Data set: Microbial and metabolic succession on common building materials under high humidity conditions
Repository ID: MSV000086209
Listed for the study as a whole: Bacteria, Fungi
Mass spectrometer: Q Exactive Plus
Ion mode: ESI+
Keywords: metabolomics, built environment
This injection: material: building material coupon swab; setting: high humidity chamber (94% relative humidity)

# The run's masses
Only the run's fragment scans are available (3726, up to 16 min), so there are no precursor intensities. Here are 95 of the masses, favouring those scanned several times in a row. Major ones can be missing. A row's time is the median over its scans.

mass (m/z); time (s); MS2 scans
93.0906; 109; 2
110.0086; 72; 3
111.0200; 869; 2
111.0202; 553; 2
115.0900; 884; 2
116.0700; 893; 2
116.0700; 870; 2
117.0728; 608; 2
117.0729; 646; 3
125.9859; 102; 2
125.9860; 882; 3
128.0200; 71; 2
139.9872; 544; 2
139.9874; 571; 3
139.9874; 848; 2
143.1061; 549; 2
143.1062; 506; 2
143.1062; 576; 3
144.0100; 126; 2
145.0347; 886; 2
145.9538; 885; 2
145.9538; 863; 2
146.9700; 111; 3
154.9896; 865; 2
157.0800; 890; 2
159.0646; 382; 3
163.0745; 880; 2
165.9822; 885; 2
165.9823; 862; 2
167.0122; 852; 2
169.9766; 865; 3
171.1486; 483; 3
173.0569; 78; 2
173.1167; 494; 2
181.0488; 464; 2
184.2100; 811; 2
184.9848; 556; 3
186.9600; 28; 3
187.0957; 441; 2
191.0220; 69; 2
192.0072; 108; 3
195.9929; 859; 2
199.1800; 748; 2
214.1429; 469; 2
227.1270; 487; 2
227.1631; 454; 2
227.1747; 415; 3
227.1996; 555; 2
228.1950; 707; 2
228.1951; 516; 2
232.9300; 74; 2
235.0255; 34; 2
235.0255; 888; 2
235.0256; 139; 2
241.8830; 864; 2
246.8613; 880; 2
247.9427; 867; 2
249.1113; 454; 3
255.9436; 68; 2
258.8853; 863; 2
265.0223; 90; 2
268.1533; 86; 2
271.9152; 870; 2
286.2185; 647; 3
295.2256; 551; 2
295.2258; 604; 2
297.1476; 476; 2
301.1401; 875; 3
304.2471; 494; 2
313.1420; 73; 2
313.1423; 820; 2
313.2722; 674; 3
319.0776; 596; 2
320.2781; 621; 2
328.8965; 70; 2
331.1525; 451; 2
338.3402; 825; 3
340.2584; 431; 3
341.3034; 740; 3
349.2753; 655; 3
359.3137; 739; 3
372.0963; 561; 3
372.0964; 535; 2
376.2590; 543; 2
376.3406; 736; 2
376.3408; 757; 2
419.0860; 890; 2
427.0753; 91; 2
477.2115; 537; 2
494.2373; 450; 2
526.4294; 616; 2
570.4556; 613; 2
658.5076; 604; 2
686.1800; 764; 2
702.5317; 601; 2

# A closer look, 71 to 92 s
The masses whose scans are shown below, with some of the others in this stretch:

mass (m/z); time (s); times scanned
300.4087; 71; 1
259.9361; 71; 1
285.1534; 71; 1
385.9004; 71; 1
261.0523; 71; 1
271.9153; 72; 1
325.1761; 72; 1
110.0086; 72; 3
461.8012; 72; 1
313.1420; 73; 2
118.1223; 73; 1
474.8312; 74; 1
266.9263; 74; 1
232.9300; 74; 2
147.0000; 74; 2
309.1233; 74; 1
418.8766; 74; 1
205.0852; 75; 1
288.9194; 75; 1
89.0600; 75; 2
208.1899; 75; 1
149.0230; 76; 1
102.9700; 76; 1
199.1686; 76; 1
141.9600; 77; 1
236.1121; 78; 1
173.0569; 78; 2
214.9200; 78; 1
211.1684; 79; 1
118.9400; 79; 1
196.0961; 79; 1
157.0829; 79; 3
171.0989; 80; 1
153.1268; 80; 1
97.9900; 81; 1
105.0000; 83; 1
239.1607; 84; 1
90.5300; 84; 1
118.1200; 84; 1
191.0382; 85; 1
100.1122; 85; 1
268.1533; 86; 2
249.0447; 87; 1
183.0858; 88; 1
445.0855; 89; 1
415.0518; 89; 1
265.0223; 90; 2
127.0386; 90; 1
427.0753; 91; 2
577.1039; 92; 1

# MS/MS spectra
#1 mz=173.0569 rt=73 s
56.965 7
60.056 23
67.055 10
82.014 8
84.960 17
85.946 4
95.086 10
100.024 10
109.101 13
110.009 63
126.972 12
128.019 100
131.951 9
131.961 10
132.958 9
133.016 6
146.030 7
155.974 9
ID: Fragments with one fitting formula: 67.055 C5H7+.

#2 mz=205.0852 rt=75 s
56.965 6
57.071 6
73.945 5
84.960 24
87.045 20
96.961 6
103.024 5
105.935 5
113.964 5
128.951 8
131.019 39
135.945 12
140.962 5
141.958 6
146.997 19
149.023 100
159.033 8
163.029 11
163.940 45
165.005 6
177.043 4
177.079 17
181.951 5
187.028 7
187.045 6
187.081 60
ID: Ion formula probably C12H13O3+. Much of the strong signal is not assigned to this ion.

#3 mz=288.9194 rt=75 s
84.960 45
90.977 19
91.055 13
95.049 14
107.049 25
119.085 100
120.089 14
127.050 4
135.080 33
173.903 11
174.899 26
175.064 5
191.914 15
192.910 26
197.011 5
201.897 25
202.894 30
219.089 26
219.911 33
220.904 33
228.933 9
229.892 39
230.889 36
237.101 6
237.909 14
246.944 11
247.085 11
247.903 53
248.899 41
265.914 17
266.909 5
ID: Likely inorganic or metal-containing ion.

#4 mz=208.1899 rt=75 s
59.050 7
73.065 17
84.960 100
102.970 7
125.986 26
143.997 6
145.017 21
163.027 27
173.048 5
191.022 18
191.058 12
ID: Ion formula probably C10H26NO3+. This scan alone may not settle the call. Much of the strong signal is not assigned to this ion.

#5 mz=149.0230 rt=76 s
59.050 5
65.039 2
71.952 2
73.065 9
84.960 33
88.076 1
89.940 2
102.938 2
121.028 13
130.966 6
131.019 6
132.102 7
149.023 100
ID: Ion formula C8H5O3+; adduct and structure open.

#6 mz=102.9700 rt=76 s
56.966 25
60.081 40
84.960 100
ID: Mass differences fit H2O to 84.960, CH2O2 to 56.966.

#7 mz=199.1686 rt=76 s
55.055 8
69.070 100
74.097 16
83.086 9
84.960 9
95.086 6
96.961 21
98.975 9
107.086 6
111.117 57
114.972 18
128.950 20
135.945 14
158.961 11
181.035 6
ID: Ion C12H23O2+, likely [M+H]+ of C12H22O2; structure open.
Peak assignments:
- 55.055 = C4H7+ (loss of C8H16O2)
- 69.070 = C5H9+ (loss of C7H14O2)
- 83.086 = C6H11+ (loss of C6H12O2)
- 95.086 = C7H11+ (loss of C5H12O2)
- 107.086 = C8H11+
- 111.117 = C8H15+ (loss of C4H8O2)

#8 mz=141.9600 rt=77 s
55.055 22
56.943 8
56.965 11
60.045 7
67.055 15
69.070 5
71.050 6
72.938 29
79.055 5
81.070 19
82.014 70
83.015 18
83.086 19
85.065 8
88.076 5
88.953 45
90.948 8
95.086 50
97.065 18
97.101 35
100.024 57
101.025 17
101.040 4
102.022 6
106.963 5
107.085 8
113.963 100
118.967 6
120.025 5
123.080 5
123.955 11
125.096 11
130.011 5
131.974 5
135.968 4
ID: Unassigned.

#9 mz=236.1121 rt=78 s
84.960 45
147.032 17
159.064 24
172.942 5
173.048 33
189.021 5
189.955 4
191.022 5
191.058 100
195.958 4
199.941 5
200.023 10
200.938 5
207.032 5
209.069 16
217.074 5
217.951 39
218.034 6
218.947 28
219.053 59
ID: Ion C9H18NO6+, likely [M+NH4]+ of C9H14O6; structure open. Much of the strong signal is not assigned to this ion.

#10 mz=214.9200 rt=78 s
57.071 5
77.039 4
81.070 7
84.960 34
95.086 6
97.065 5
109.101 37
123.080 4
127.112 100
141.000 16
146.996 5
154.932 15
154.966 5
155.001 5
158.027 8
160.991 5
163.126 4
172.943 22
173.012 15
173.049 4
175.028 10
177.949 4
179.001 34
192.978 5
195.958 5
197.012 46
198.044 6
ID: No confident match or formula.

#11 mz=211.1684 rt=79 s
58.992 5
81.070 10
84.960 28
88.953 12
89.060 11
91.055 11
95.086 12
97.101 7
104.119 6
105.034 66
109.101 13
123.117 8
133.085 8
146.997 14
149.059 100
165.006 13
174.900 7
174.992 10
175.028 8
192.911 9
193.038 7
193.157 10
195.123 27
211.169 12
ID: Ion formula probably C13H23O2+. Much of the strong signal is not assigned to this ion.

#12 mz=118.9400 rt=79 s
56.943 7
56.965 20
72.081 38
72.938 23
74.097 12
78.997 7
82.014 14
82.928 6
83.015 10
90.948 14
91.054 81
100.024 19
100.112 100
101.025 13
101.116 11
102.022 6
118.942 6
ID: Unassigned.

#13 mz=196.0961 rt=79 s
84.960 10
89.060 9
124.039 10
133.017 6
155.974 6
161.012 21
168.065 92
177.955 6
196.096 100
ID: Ion C10H14NO3+, likely [M]+ of C10H14NO3; structure open.
Peak assignments:
- 89.060 = C4H9O2+ (loss of C6H5NO)
- 124.039 = C6H6NO2+ (loss of C4H8O)
- 168.065 = C8H10NO3+ (loss of C2H4)
- 196.096 = C10H14NO3+ (precursor)
Possible structures for C10H14NO3 [M]+ (probability):
- CCOC(=O)c1ccc[n+](CCO)c1 (in silico): 13%
- CCOC(=O)c1cc[n+](CCO)cc1 (in silico): 7%
- none of these: 80%

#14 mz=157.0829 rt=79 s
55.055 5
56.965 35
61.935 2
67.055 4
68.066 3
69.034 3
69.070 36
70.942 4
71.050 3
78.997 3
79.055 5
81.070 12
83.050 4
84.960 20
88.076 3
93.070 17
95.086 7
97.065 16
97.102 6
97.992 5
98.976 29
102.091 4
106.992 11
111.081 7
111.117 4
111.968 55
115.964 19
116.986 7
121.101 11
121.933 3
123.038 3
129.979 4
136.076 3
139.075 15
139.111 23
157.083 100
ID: Ion formula probably C6H14NaO3+. Much of the strong signal is not assigned to this ion.

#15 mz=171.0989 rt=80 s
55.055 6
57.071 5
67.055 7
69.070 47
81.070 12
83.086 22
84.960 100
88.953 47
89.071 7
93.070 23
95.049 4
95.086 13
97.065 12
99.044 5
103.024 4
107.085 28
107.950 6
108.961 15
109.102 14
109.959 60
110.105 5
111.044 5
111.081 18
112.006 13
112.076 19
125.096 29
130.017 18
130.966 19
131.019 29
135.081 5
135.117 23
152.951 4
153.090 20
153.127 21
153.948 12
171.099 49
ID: Ion formula probably C7H16NaO3+. Another ion of the same compound would help confirm this. Much of the strong signal is not assigned to this ion.

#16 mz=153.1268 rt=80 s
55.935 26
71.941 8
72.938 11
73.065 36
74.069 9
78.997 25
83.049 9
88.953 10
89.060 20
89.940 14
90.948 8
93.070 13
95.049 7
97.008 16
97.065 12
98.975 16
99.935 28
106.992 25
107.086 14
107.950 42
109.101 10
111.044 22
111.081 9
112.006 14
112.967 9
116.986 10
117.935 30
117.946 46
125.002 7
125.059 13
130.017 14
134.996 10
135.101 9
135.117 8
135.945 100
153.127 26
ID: Ion formula C10H17O+; adduct and structure open. Much of the strong signal is not assigned to this ion.

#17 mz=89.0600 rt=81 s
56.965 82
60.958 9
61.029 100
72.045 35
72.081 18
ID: Ion formula C4H9O2+; adduct and structure open. This scan alone may not settle the call. Much of the strong signal is not assigned to this ion.

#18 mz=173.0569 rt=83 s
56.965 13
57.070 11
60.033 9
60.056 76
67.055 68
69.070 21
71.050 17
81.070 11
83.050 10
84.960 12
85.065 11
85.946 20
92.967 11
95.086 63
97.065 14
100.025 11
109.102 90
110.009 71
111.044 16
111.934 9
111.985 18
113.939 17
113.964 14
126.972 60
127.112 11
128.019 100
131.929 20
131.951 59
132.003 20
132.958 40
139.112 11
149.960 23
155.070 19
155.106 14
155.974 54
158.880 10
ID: Ion formula C6H14KO3+; adduct and structure open. Another ion of the same compound would help confirm this. Much of the strong signal is not assigned to this ion.

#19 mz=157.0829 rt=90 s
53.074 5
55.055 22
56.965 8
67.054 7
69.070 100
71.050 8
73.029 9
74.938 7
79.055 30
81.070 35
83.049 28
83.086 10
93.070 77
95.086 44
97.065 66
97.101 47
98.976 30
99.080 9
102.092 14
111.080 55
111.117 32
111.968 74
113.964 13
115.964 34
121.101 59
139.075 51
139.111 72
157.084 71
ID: Ion formula probably C6H14NaO3+. This scan alone may not settle the call. Much of the strong signal is not assigned to this ion.

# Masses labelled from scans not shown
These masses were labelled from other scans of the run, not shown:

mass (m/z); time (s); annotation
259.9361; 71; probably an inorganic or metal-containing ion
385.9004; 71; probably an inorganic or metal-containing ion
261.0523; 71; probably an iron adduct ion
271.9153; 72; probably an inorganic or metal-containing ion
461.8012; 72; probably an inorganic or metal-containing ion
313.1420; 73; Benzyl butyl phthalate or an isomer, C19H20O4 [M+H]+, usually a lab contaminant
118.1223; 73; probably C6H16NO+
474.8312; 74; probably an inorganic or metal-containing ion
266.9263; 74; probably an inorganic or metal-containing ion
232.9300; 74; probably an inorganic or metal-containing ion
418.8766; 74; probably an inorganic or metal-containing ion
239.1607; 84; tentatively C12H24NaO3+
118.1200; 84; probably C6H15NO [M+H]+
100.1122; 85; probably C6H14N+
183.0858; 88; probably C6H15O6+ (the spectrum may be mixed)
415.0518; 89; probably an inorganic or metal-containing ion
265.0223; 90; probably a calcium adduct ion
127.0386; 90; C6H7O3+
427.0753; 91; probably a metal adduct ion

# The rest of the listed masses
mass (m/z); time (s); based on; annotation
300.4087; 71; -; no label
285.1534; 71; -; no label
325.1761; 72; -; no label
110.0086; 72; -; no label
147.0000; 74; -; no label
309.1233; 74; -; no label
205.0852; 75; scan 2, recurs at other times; tentatively C12H13O3+ (the spectrum may be mixed) (perhaps background, or a peak's tail)
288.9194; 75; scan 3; probably an inorganic or metal-containing ion
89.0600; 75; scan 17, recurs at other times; probably C4H9O2+ (the spectrum may be mixed) (perhaps background, or a peak's tail)
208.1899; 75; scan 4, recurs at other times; tentatively C10H26NO3+ (the spectrum may be mixed) (perhaps background, or a peak's tail)
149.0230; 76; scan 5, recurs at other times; probably C8H5O3+ (perhaps background, or a peak's tail)
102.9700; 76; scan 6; no label
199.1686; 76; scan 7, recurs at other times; probably C12H22O2 [M+H]+ (perhaps background, or a peak's tail)
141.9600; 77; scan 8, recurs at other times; no label (perhaps background, or a peak's tail)
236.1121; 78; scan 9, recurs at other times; probably C9H14O6 [M+NH4]+ (the spectrum may be mixed) (perhaps background, or a peak's tail)
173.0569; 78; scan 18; probably C6H14KO3+ (the spectrum may be mixed)
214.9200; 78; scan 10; no label
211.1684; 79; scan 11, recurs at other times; tentatively C13H23O2+ (the spectrum may be mixed) (perhaps background, or a peak's tail)
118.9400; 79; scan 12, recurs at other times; no label (perhaps background, or a peak's tail)
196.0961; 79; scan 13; probably C10H14NO3 [M]+
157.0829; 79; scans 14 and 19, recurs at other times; tentatively C6H14NaO3+ (the spectrum may be mixed) (perhaps background, or a peak's tail)
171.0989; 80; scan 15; tentatively C7H16NaO3+ (the spectrum may be mixed)
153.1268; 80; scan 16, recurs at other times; probably C10H17O+ (the spectrum may be mixed) (perhaps background, or a peak's tail)
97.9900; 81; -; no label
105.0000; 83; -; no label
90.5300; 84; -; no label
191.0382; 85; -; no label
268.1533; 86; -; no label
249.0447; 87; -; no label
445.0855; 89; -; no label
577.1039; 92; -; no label